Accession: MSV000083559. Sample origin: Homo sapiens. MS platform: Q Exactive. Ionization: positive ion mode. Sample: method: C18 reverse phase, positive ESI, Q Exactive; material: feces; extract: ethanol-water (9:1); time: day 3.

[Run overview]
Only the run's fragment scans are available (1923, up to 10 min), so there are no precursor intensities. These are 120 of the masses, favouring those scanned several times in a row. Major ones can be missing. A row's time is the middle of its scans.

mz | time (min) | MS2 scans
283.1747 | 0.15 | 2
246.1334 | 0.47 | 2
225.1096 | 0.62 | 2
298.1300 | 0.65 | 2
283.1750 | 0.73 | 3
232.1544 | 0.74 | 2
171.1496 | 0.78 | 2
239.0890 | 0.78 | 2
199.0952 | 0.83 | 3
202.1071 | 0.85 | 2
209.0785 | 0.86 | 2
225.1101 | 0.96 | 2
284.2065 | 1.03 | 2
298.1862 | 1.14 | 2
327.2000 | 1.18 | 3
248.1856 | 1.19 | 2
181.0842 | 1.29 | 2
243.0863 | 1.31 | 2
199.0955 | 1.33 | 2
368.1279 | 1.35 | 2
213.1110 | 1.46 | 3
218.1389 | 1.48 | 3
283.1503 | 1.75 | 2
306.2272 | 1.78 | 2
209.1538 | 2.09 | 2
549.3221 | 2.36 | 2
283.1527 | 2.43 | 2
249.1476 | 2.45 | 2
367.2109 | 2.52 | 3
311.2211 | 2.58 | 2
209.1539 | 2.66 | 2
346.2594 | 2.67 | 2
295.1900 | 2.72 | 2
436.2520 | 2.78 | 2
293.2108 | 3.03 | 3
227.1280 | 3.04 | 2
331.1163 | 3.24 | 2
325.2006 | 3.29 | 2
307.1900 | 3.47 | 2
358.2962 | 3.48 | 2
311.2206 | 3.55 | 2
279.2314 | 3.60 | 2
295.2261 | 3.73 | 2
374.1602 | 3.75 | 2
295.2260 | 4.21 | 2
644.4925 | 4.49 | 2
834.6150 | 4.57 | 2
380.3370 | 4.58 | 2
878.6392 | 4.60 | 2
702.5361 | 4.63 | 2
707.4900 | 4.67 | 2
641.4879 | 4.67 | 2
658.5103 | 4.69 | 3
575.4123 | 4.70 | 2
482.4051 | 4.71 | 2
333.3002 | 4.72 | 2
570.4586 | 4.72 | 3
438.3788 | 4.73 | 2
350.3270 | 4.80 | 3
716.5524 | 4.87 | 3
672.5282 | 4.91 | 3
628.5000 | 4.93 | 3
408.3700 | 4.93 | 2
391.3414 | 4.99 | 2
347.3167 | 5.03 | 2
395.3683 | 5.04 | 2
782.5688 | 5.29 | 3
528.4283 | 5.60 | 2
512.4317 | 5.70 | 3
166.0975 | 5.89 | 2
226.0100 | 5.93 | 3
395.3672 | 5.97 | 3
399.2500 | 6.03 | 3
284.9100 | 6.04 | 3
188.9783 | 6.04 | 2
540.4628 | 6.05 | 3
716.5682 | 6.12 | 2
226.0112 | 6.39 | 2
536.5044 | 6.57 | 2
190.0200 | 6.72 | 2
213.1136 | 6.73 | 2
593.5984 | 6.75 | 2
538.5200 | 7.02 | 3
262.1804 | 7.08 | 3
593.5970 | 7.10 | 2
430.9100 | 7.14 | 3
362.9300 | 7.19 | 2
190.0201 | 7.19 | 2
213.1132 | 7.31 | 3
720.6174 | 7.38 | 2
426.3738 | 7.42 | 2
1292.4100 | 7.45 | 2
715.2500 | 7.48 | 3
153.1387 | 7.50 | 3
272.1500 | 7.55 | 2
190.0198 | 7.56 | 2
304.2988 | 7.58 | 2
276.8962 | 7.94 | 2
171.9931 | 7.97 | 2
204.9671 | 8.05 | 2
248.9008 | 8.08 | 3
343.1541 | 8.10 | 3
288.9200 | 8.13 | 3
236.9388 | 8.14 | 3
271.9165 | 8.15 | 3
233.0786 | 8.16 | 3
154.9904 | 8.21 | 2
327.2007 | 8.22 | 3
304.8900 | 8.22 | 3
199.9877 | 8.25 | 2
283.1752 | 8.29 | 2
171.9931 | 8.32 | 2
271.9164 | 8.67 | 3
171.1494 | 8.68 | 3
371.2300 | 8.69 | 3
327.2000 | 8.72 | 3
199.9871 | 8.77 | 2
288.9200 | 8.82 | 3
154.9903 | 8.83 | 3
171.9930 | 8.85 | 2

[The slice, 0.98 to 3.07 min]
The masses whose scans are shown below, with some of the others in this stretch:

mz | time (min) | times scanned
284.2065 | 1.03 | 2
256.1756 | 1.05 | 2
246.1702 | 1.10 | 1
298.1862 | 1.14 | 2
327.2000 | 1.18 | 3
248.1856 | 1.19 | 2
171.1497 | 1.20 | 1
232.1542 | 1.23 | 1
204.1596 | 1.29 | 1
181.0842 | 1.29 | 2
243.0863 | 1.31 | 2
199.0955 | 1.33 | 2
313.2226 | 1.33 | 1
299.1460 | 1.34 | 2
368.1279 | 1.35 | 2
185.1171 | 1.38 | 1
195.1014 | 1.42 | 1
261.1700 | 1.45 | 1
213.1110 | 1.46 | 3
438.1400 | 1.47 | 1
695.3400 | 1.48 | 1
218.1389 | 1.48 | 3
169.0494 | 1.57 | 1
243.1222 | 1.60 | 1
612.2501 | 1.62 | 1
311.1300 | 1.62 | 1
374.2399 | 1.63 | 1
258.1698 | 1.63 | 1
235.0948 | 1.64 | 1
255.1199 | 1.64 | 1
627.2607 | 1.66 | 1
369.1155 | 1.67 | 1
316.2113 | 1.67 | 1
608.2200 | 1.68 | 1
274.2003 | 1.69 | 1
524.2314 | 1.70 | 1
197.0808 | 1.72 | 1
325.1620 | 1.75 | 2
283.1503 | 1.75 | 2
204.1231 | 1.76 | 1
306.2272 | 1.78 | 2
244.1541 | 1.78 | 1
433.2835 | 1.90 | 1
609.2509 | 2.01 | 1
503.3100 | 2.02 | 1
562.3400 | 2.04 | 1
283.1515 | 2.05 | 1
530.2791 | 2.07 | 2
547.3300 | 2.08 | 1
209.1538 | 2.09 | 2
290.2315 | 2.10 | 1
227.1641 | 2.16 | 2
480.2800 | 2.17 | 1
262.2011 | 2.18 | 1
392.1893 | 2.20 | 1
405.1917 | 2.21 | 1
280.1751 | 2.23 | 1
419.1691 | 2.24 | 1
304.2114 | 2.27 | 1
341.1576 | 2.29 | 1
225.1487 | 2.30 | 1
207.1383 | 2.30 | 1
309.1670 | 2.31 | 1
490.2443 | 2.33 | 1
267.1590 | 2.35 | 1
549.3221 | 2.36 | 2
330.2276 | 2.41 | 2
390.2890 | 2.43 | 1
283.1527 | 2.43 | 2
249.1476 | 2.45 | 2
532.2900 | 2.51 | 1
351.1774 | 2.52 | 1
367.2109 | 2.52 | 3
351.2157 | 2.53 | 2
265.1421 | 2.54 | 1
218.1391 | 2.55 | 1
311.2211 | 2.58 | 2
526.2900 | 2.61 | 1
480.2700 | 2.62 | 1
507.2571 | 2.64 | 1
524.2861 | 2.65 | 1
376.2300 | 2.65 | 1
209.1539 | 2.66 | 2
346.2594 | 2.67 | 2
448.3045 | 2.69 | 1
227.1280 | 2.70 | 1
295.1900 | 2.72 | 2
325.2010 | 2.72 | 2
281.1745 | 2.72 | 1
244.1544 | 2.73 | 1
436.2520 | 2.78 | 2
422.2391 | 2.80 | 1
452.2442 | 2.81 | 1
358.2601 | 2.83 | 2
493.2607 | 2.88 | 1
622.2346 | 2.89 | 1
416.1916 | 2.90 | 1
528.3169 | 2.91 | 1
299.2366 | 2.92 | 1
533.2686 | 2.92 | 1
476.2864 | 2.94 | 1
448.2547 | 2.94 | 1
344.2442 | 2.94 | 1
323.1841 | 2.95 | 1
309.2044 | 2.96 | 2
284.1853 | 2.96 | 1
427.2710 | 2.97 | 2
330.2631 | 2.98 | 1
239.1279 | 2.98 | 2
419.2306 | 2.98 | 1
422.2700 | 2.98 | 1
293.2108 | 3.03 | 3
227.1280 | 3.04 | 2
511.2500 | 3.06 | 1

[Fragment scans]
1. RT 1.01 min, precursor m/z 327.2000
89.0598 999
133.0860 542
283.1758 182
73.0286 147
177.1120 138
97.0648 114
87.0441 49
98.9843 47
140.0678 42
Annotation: [M+H]+ of C14H30O8; best candidate, uncertain: heptaethylene glycol, OCCOCCOCCOCCOCCOCCOCCO. Class: Organooxygen compounds.
Peaks: 283.1758: C12H27O7+; 177.1120: C8H17O4+; 133.0860: C6H13O3+; 97.0648: C6H9O+; 89.0598: C4H9O2+; 87.0441: C4H7O2+; 73.0286: C3H5O2+
Candidates for C14H30O8 [M+H]+, with the chance of each: heptaethylene glycol, OCCOCCOCCOCCOCCOCCOCCO, p=58%; something else, p=42%

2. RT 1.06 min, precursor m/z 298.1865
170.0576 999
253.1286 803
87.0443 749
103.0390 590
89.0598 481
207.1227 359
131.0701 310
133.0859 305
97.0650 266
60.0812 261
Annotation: Ion formula probably C12H28NO7+.
Peaks: 253.1286: C10H21O7+; 207.1227: C9H19O5+; 133.0859: C6H13O3+; 131.0701: C6H11O3+; 103.0390: C4H7O3+; 97.0650: C6H9O+; 89.0598: C4H9O2+; 87.0443: C4H7O2+

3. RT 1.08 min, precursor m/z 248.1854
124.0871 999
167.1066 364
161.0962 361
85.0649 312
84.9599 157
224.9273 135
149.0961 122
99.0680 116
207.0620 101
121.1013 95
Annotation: Ion C12H26NO4+, likely [M+NH4]+ of C12H22O4; structure open.

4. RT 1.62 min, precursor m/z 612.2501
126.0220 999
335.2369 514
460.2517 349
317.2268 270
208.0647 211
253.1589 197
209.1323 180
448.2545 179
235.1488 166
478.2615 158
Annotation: Ion C26H46NO11S2+, likely [M+H]+ of C26H45NO11S2; structure open.
Peaks: 460.2517: C22H38NO9+; 335.2369: C24H31O+; 317.2268: C24H29+; 253.1589: C18H21O+; 235.1488: C18H19+; 209.1323: C16H17+; 208.0647: C7H14NO4S+; 126.0220: C2H8NO3S+

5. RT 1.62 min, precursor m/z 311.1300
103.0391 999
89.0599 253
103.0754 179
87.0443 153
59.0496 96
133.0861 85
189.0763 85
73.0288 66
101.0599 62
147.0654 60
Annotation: Fragments with one fitting formula: 103.0391 C4H7O3+, 89.0599 C4H9O2+, 87.0443 C4H7O2+, 73.0288 C3H5O2+, 59.0496 C3H7O+.

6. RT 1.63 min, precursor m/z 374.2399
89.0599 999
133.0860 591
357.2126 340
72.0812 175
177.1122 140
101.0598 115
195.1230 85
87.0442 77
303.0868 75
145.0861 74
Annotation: Ion C15H36NO9+, likely [M+NH4]+ of C15H32O9; structure open. Class: Glycerolipids.
Peaks: 357.2126: C15H33O9+; 195.1230: C8H19O5+; 177.1122: C8H17O4+; 145.0861: C7H13O3+; 133.0860: C6H13O3+; 101.0598: C5H9O2+; 89.0599: C4H9O2+; 87.0442: C4H7O2+
Candidates for C15H32O9 [M+NH4]+, with the chance of each: 1,3-bis[2-[2-(2-hydroxyethoxy)ethoxy]ethoxy]propan-2-ol, OCCOCCOCCOCC(O)COCCOCCOCCO, p=32%; OCCOCCOCC(COCCOCCO)OCCOCCO, p=7%; OCCOCCOCCOCCOCCOCCOCC(O)CO, p=4%; something else, p=57%

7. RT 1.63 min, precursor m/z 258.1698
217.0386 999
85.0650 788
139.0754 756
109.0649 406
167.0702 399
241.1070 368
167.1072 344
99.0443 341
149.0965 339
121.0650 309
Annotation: Ion C13H24NO4+, likely [M+NH4]+ of C13H20O4; structure open. This scan alone may not settle the call.
Peaks: 167.1072: C10H15O2+; 149.0965: C10H13O+; 139.0754: C8H11O2+; 121.0650: C8H9O+; 109.0649: C7H9O+; 99.0443: C5H7O2+; 85.0650: C5H9O+
Candidates for C13H20O4 [M+NH4]+, with the chance of each: CC(=O)CC1CCC2OC3CC2(COC3C)O1, p=5%; something else, p=95%

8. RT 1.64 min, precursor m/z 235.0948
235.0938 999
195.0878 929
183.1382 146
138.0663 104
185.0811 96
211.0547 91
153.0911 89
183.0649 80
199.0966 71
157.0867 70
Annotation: Ion formula probably C11H16NaO4+. This scan alone may not settle the call.

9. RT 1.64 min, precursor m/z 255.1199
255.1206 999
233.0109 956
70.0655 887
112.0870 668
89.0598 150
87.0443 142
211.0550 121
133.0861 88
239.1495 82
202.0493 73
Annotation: Fragments with one fitting formula: 89.0598 C4H9O2+, 87.0443 C4H7O2+.

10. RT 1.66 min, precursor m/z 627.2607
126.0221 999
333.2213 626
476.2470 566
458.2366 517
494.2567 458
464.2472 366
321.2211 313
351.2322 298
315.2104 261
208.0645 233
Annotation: Ion C26H47N2O11S2+, likely [M+NH4]+ of C26H43NO11S2; structure open.
Peaks: 494.2567: C22H40NO11+; 208.0645: C7H14NO4S+; 126.0221: C2H8NO3S+

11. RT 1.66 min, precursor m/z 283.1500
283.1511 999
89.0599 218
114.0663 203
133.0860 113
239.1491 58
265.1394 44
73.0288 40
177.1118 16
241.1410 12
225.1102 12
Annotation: Ion C13H24NaO5+, likely [M+Na]+ of C13H24O5; structure open. This scan alone may not settle the call.
Peaks: 283.1511: precursor; 265.1394: C13H22NaO4+; 241.1410: C11H22NaO4+; 225.1102: C10H18NaO4+; 177.1118: C8H17O4+; 133.0860: C6H13O3+; 89.0599: C4H9O2+; 73.0288: C3H5O2+

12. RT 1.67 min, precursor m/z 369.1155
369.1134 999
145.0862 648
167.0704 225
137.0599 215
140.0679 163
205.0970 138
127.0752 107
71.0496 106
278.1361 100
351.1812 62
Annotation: Ion formula probably C15H22NaO9+.
Peaks: 369.1134: precursor; 167.0704: C9H11O3+; 145.0862: C7H13O3+; 137.0599: C8H9O2+; 127.0752: C7H11O2+; 71.0496: C4H7O+
Candidates for C15H22O9 [M+Na]+, with the chance of each: COc1cc(COC2OC(CO)C(O)C(O)C2O)cc(OC)c1O, p=18%; something else, p=82%

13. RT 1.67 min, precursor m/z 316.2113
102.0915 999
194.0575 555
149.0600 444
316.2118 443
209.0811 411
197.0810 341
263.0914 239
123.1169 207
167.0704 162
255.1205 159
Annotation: Ion C16H30NO5+, likely [M+H]+ of C16H29NO5; structure open. This scan alone may not settle the call.
Peaks: 316.2118: precursor; 167.0704: C9H11O3+; 149.0600: C9H9O2+; 123.1169: C9H15+; 102.0915: C5H12NO+
Candidates for C16H29NO5 [M+H]+, with the chance of each: COC(=O)CCC(=O)OCCN1C(C)(C)CC(O)CC1(C)C, p=40%; C=C(CC(=O)OC)OOCCN1C(C)(C)CC(O)CC1(C)C, p=4%; something else, p=56%

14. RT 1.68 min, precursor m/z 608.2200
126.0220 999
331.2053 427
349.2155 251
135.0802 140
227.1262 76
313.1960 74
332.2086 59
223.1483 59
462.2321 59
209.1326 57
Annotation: Ion C26H42NO11S2+, likely [M+H]+ of C26H41NO11S2; structure open.
Peaks: 349.2155: C24H29O2+; 331.2053: C24H27O+; 313.1960: C24H25+; 223.1483: C17H19+; 209.1326: C16H17+; 135.0802: C9H11O+; 126.0220: C2H8NO3S+

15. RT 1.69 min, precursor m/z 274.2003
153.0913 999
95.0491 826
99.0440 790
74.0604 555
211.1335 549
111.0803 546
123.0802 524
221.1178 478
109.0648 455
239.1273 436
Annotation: Ion formula probably C14H28NO4+. This scan alone may not settle the call.
Peaks: 211.1335: C12H19O3+; 123.0802: C8H11O+; 111.0803: C7H11O+; 109.0648: C7H9O+; 99.0440: C5H7O2+; 95.0491: C6H7O+

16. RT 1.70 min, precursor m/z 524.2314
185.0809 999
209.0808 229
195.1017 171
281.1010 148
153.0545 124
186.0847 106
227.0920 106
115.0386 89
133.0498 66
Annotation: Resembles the [M+NH4]+ spectrum of Kelampayoside A (COc1cc(OC2OC(COC3OCC(O)(CO)C3O)C(O)C(O)C2O)cc(OC)c1OC, m/z 496.2025); the precursor differs by +C2H4. That gives C22H34O13 ([M+NH4]+). The formula is firmer than the structure.
Peaks: 281.1010: C14H17O6+; 227.0920: C11H15O5+; 209.0808: C11H13O4+; 195.1017: C11H15O3+; 185.0809: C9H13O4+; 153.0545: C8H9O3+; 133.0498: C5H9O4+; 115.0386: C5H7O3+

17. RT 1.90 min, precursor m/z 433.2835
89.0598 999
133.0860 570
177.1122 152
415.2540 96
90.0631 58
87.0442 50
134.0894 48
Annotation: Likely Nonaethylene glycol, OCCOCCOCCOCCOCCOCCOCCOCCOCCO (C18H38O10, [M+NH4]+). What was isolated is the M+1 isotope of that ion.

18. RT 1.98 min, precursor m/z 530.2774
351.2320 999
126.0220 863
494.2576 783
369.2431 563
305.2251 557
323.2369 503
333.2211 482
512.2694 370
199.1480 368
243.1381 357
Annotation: Ion C26H44NO8S+, likely [M+H]+ of C26H43NO8S; structure open. Class: Steroids and steroid derivatives.
Peaks: 512.2694: C26H42NO7S+; 494.2576: C26H40NO6S+; 369.2431: C24H33O3+; 351.2320: C24H31O2+; 333.2211: C24H29O+; 323.2369: C23H31O+; 305.2251: C23H29+; 243.1381: C16H19O2+; 199.1480: C15H19+; 126.0220: C2H8NO3S+
Candidates for C26H43NO8S [M+H]+, with the chance of each: CC(C=CC(=O)NCCS(=O)(=O)O)C1CCC2C3C(O)C(O)C4CC(O)CCC4(C)C3CC(O)C12C, p=7%; CC(CCC(=O)NCCS(=O)(=O)O)C1CCC2C3C(O)CC4CC(O)CCC4(C)C3C(O)C(=O)C12C (in silico), p=3%; something else, p=90%

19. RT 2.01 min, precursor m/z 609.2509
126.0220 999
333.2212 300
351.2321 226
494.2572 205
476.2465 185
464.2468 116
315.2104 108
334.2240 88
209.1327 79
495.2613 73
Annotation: Ion C26H45N2O10S2+, likely [M+NH4]+ of C26H41NO10S2; structure open. Class: Steroids and steroid derivatives.
Peaks: 494.2572: C23H44NO6S2+; 476.2465: C22H38NO10+; 126.0220: C2H8NO3S+

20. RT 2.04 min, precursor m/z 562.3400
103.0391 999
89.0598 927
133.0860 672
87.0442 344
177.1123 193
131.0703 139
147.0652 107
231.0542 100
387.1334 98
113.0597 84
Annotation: Ion C24H52NO13+, likely [M+NH4]+ of C24H48O13; structure open. Class: Carboxylic acids and derivatives.
Peaks: 231.0542: C12H9NO4+•; 177.1123: C8H17O4+; 147.0652: C6H11O4+; 133.0860: C6H13O3+; 131.0703: C6H11O3+; 113.0597: C6H9O2+; 103.0391: C4H7O3+; 89.0598: C4H9O2+; 87.0442: C4H7O2+
Candidates for C24H48O13 [M+NH4]+, with the chance of each: CCOC(=O)COCCOCCOCCOCCOCCOCCOCCOCCOCCOCCO (in silico), p=19%; COC(=O)CCOCCOCCOCCOCCOCCOCCOCCOCCOCCOCCO, p=3%; something else, p=78%

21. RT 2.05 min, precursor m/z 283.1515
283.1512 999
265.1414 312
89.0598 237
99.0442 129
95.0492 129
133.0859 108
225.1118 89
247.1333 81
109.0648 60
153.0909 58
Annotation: Ion C13H24NaO5+, likely [M+Na]+ of C13H24O5; structure open. This scan alone may not settle the call.
Peaks: 283.1512: precursor; 265.1414: C13H22NaO4+; 153.0909: C9H13O2+; 133.0859: C6H13O3+; 109.0648: C7H9O+; 99.0442: C5H7O2+; 95.0492: C6H7O+; 89.0598: C4H9O2+

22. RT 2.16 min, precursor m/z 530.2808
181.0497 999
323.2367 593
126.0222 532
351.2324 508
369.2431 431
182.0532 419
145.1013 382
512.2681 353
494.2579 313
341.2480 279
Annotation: Ion C26H44NO8S+, likely [M+H]+ of C26H43NO8S; structure open. This scan alone may not settle the call.
Peaks: 512.2681: C26H42NO7S+; 494.2579: C26H40NO6S+; 369.2431: C24H33O3+; 351.2324: C24H31O2+; 341.2480: C23H33O2+; 323.2367: C23H31O+; 181.0497: C9H9O4+; 145.1013: C11H13+; 126.0222: C2H8NO3S+

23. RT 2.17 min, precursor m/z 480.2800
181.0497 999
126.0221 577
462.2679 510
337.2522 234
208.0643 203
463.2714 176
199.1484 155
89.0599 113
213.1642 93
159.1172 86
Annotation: Ion formula probably C26H42NO5S+.
Peaks: 462.2679: C26H40NO4S+; 337.2522: C24H33O+; 213.1642: C16H21+; 208.0643: C7H14NO4S+; 199.1484: C15H19+; 181.0497: C9H9O4+; 159.1172: C12H15+; 126.0221: C2H8NO3S+

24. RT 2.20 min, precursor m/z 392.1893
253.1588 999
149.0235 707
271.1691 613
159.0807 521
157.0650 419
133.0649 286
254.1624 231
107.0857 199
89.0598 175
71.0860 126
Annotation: Composition C21H30NO4S+; not identified further.
Peaks: 271.1691: C18H23O2+; 253.1588: C18H21O+; 159.0807: C11H11O+; 157.0650: C11H9O+; 149.0235: C8H5O3+; 133.0649: C9H9O+; 107.0857: C8H11+; 71.0860: C5H11+

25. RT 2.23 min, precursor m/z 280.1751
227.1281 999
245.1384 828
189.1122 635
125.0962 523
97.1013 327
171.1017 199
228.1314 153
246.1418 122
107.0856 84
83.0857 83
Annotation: Ion C12H26NO6+, likely [M+NH4]+ of C12H22O6; structure open.
Peaks: 245.1384: C12H21O5+; 227.1281: C12H19O4+; 189.1122: C9H17O4+; 171.1017: C9H15O3+; 125.0962: C8H13O+; 107.0856: C8H11+; 97.1013: C7H13+; 83.0857: C6H11+

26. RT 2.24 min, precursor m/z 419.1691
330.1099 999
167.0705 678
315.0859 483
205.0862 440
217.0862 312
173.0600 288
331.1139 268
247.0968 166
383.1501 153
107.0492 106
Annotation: Level 3: C22H26O8 | [M+H]+ | syringaresinol or isomer | COc1cc(C2OCC3C(c4cc(OC)c(O)c(OC)c4)OCC23)cc(OC)c1O.
Peaks: 330.1099: C18H18O6+•; 315.0859: C17H15O6+; 247.0968: C14H15O4+; 217.0862: C13H13O3+; 205.0862: C12H13O3+; 173.0600: C11H9O2+; 167.0705: C9H11O3+; 107.0492: C7H7O+

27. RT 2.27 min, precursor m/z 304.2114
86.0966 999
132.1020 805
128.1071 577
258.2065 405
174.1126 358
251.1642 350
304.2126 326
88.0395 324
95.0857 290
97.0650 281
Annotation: Ion C15H30NO5+, likely [M+H]+ of C15H29NO5; structure open. Class: Carboxylic acids and derivatives.
Peaks: 304.2126: precursor; 258.2065: C14H28NO3+; 251.1642: C15H23O3+; 174.1126: C8H16NO3+; 132.1020: C6H14NO2+; 128.1071: C7H14NO+; 97.0650: C6H9O+; 95.0857: C7H11+; 88.0395: C3H6NO2+; 86.0966: C5H12N+

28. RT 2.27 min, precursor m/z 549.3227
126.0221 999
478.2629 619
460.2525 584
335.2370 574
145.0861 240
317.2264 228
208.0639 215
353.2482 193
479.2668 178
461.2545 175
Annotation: Ion formula probably C26H49N2O8S+. Another ion of the same compound would help confirm this.
Peaks: 478.2629: C26H40NO5S+; 460.2525: C26H38NO4S+; 317.2264: C16H33N2O2S+; 208.0639: C7H14NO4S+; 145.0861: C7H13O3+; 126.0221: C2H8NO3S+

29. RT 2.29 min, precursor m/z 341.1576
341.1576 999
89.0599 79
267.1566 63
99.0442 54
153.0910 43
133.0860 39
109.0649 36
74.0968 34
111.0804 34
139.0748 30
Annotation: Composition C15H26NaO7+; not identified further. Another ion of the same compound would help confirm this.
Peaks: 341.1576: precursor; 267.1566: C13H24NaO4+; 153.0910: C9H13O2+; 139.0748: C8H11O2+; 133.0860: C6H13O3+; 111.0804: C7H11O+; 109.0649: C7H9O+; 99.0442: C5H7O2+; 89.0599: C4H9O2+

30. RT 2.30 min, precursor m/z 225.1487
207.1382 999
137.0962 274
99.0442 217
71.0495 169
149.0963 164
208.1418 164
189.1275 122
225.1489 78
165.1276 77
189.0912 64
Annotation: Composition C13H21O3+; not identified further.
Peaks: 225.1489: precursor; 207.1382: C13H19O2+; 189.1275: C13H17O+; 165.1276: C11H17O+; 149.0963: C10H13O+; 137.0962: C9H13O+; 99.0442: C5H7O2+; 71.0495: C4H7O+

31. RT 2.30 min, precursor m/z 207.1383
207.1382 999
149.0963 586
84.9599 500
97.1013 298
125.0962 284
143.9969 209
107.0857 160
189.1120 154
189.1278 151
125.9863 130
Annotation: Composition C13H19O2+; not identified further.
Peaks: 207.1382: precursor; 189.1278: C13H17O+; 149.0963: C10H13O+; 125.0962: C8H13O+; 107.0857: C8H11+; 97.1013: C7H13+

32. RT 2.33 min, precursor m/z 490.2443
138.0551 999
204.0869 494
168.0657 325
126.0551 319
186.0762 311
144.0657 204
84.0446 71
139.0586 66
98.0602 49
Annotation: Composition C26H36NO8+; not identified further.
Peaks: 204.0869: C8H14NO5+; 186.0762: C8H12NO4+; 168.0657: C8H10NO3+; 144.0657: C6H10NO3+; 138.0551: C7H8NO2+; 126.0551: C6H8NO2+; 98.0602: C5H8NO+; 84.0446: C4H6NO+

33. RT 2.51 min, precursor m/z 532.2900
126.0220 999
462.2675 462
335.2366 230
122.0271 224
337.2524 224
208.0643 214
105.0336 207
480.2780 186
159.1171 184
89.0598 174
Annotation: Ion C26H46NO8S+, likely [M+H]+ of C26H45NO8S; structure open.
Peaks: 337.2524: C24H33O+; 335.2366: C24H31O+; 208.0643: C7H14NO4S+; 159.1171: C12H15+; 126.0220: C2H8NO3S+; 122.0271: C3H8NO2S+; 105.0336: C7H5O+; 89.0598: C4H9O2+
Candidates for C26H45NO8S [M+H]+, with the chance of each: CC(CC(O)C(=O)NCCS(=O)(=O)O)C1CC(O)C2C3C(O)CC4CC(O)CCC4(C)C3CCC12C, p=9%; CC(CC(O)C(=O)NCCS(=O)(=O)O)C1CCC2C3C(O)C(O)C4CC(O)CCC4(C)C3CCC12C (in silico), p=8%; something else, p=83%

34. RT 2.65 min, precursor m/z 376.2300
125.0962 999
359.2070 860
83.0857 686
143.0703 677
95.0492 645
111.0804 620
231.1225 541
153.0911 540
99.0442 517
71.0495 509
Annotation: Ion C18H34NO7+, likely [M+NH4]+ of C18H30O7; structure open.
Peaks: 359.2070: C18H31O7+; 231.1225: C11H19O5+; 153.0911: C9H13O2+; 143.0703: C7H11O3+; 125.0962: C8H13O+; 111.0804: C7H11O+; 99.0442: C5H7O2+; 95.0492: C6H7O+; 83.0857: C6H11+; 71.0495: C4H7O+

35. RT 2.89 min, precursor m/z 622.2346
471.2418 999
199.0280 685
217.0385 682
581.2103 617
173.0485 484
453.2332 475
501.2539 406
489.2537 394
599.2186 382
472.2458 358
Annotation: Tentative formulas, best first: C27H44NO11S2+ 0.13.

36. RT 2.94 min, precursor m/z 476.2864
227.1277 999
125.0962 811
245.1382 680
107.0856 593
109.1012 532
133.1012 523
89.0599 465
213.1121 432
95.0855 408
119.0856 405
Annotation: Ion C23H42NO9+, likely [M+NH4]+ of C23H38O9; structure open.
Peaks: 245.1382: C12H21O5+; 227.1277: C12H19O4+; 213.1121: C11H17O4+; 133.1012: C10H13+; 125.0962: C8H13O+; 119.0856: C9H11+; 109.1012: C8H13+; 107.0856: C8H11+; 95.0855: C7H11+; 89.0599: C4H9O2+

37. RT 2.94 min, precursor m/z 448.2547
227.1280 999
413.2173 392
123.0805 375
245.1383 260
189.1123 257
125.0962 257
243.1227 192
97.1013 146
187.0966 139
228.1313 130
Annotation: Ion formula probably C21H38NO9+.
Peaks: 413.2173: C21H33O8+; 245.1383: C12H21O5+; 243.1227: C12H19O5+; 227.1280: C12H19O4+; 189.1123: C9H17O4+; 187.0966: C9H15O4+; 125.0962: C8H13O+; 123.0805: C8H11O+; 97.1013: C7H13+

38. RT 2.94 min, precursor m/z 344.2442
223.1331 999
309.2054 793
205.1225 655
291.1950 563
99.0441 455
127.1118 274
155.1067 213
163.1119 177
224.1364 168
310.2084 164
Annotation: Ion C18H34NO5+, likely [M+NH4]+ of C18H30O5; structure open.
Peaks: 309.2054: C18H29O4+; 291.1950: C18H27O3+; 163.1119: C11H15O+; 155.1067: C9H15O2+; 127.1118: C8H15O+; 99.0441: C5H7O2+

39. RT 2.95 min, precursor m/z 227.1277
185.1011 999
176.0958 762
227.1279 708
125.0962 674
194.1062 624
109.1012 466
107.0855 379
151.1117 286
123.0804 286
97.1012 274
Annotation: Composition C12H19O4+; not identified further. This scan alone may not settle the call.
Peaks: 227.1279: precursor; 151.1117: C10H15O+; 125.0962: C8H13O+; 123.0804: C8H11O+; 109.1012: C8H13+; 107.0855: C8H11+; 97.1012: C7H13+

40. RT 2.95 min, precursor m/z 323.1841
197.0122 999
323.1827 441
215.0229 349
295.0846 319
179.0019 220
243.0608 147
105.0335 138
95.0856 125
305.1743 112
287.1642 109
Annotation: Ion formula probably C18H27O5+. This scan alone may not settle the call. Some main peaks are unassigned, so the spectrum may be mixed.

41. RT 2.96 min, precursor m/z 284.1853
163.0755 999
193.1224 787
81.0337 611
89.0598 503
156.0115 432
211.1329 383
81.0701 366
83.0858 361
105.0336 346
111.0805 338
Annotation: Ion C15H26NO4+, likely [M+NH4]+ of C15H22O4; structure open.
Peaks: 211.1329: C12H19O3+; 193.1224: C12H17O2+; 111.0805: C7H11O+; 105.0336: C7H5O+; 83.0858: C6H11+; 81.0701: C6H9+; 81.0337: C5H5O+

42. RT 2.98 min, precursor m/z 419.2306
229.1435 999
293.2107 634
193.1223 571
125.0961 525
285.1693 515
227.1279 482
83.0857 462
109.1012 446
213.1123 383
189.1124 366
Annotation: Ion formula probably C20H35O9+.
Peaks: 293.2107: C18H29O3+; 285.1693: C15H25O5+; 229.1435: C12H21O4+; 227.1279: C12H19O4+; 213.1123: C11H17O4+; 193.1223: C12H17O2+; 189.1124: C9H17O4+; 125.0961: C8H13O+; 109.1012: C8H13+; 83.0857: C6H11+

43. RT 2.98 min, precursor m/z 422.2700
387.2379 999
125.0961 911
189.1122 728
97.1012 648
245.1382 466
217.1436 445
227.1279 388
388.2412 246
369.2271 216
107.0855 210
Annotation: Fragments with one fitting formula: 107.0855 C8H11+, 97.1012 C7H13+.

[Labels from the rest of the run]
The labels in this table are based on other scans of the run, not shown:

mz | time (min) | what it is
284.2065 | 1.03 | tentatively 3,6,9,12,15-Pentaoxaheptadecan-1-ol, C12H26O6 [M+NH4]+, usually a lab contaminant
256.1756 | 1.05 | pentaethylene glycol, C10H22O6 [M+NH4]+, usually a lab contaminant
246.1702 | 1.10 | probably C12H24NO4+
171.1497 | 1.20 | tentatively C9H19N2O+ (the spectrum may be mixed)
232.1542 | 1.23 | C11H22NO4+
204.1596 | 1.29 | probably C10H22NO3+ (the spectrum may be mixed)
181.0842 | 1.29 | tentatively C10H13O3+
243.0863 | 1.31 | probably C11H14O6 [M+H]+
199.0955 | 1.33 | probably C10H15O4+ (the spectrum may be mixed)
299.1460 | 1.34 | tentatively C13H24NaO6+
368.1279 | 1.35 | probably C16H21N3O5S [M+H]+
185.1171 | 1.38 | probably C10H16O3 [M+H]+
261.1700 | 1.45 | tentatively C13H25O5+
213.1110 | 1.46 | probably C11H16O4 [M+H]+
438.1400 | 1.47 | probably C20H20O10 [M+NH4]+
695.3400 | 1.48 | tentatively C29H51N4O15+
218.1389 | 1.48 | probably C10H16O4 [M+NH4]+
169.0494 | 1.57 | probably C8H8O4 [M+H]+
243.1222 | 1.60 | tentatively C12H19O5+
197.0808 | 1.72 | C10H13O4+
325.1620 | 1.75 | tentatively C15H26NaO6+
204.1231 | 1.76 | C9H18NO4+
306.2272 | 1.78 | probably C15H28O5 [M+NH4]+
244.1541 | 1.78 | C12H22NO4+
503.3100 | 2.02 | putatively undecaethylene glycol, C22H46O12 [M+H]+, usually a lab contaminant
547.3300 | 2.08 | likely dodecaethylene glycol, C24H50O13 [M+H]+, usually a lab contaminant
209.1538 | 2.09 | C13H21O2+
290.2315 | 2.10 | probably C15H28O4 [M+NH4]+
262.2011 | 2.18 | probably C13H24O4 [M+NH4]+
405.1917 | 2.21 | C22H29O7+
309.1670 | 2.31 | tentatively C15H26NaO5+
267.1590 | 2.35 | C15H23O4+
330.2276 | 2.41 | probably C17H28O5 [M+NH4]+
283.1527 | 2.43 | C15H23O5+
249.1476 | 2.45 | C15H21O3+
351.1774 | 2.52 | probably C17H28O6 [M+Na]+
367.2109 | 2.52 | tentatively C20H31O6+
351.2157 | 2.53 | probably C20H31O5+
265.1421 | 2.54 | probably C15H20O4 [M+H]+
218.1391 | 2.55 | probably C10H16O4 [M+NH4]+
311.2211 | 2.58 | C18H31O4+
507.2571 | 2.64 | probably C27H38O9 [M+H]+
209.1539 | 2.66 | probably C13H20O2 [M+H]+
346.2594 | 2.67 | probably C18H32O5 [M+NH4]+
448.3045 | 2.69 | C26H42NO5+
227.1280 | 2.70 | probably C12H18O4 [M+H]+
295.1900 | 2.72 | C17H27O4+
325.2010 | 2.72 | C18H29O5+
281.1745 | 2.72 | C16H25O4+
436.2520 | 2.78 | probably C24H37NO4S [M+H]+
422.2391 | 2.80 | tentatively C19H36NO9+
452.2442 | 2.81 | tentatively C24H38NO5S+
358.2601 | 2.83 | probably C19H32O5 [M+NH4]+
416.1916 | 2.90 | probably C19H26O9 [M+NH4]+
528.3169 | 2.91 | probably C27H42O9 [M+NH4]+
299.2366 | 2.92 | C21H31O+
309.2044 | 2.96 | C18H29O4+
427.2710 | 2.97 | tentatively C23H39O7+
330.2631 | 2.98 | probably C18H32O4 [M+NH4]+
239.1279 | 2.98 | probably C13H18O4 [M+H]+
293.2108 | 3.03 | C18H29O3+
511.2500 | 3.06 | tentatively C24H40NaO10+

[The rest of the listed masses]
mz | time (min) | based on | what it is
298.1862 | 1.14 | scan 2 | tentatively C12H28NO7+
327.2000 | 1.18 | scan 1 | tentatively heptaethylene glycol, C14H30O8 [M+H]+, usually a lab contaminant
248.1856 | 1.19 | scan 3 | probably C12H22O4 [M+NH4]+
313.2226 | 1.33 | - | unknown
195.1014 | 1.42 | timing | probably [M+H-H2O]+ of the molecule that gives 213.1110 (C11H16O4)
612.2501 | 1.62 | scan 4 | probably C26H45NO11S2 [M+H]+
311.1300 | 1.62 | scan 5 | unknown
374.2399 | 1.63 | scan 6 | probably C15H32O9 [M+NH4]+
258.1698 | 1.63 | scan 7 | probably C13H20O4 [M+NH4]+
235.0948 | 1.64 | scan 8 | tentatively C11H16NaO4+
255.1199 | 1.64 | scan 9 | unknown
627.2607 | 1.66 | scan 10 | probably C26H43NO11S2 [M+NH4]+
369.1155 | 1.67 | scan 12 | tentatively C15H22NaO9+
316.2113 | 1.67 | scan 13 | probably C16H29NO5 [M+H]+
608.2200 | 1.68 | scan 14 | probably C26H41NO11S2 [M+H]+
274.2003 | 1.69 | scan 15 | tentatively C14H28NO4+
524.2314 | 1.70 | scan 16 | probably C22H34O13 [M+NH4]+
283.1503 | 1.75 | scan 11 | probably C13H24O5 [M+Na]+
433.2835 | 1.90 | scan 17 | perhaps an isotope peak of C18H42NO10+
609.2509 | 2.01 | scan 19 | probably C26H41NO10S2 [M+NH4]+
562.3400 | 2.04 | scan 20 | probably C24H48O13 [M+NH4]+
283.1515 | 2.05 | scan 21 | probably C13H24O5 [M+Na]+
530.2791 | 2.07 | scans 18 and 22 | probably C26H43NO8S [M+H]+
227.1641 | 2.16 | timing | probably [M+H-H2O]+ of the molecule that gives 262.2011 (C13H24O4)
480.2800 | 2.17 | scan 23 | tentatively C26H42NO5S+
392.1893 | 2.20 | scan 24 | C21H30NO4S+
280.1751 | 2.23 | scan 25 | probably C12H22O6 [M+NH4]+
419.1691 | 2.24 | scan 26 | tentatively syringaresinol or an isomer, C22H26O8 [M+H]+
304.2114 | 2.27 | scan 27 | probably C15H29NO5 [M+H]+
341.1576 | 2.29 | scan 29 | probably C15H26NaO7+
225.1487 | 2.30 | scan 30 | C13H21O3+
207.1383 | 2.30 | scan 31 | C13H19O2+
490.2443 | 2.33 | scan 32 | C26H36NO8+
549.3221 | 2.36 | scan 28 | tentatively C26H49N2O8S+
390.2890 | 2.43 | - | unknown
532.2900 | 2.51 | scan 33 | probably C26H45NO8S [M+H]+
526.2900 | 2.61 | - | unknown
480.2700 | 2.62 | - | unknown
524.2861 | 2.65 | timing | probably [M+NH4]+ of the molecule that gives 507.2571 (C27H38O9)
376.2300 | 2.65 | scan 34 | probably C18H30O7 [M+NH4]+
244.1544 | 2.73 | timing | probably [M+NH4]+ of the molecule that gives 227.1280 (C12H18O4)
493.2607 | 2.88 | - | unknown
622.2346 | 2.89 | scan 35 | unknown
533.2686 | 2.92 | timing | probably [M+Na]+ of the molecule that gives 528.3169 (C27H42O9)
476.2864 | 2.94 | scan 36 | probably C23H38O9 [M+NH4]+
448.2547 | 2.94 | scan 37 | tentatively C21H38NO9+
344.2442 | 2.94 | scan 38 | probably C18H30O5 [M+NH4]+
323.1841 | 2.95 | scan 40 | tentatively C18H27O5+ (the spectrum may be mixed)
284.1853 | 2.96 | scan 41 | probably C15H22O4 [M+NH4]+
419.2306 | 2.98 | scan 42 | tentatively C20H35O9+
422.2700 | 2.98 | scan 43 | unknown
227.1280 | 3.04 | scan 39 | probably C12H19O4+

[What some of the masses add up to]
- At 1.46 min, 2 masses probably come from one molecule, C11H16O4: 213.1110 [M+H]+ and 195.1014 [M+H-H2O]+.
- At 2.18 min, 2 masses probably come from one molecule, C13H24O4: 262.2011 [M+NH4]+ and 227.1641 [M+H-H2O]+.
- At 2.64 min, 2 masses probably come from one molecule, C27H38O9: 507.2571 [M+H]+ and 524.2861 [M+NH4]+.
- At 2.70 min, 2 masses probably come from one molecule, C12H18O4: 227.1280 [M+H]+ and 244.1544 [M+NH4]+.
- At 2.91 min, 2 masses probably come from one molecule, C27H42O9: 528.3169 [M+NH4]+ and 533.2686 [M+Na]+.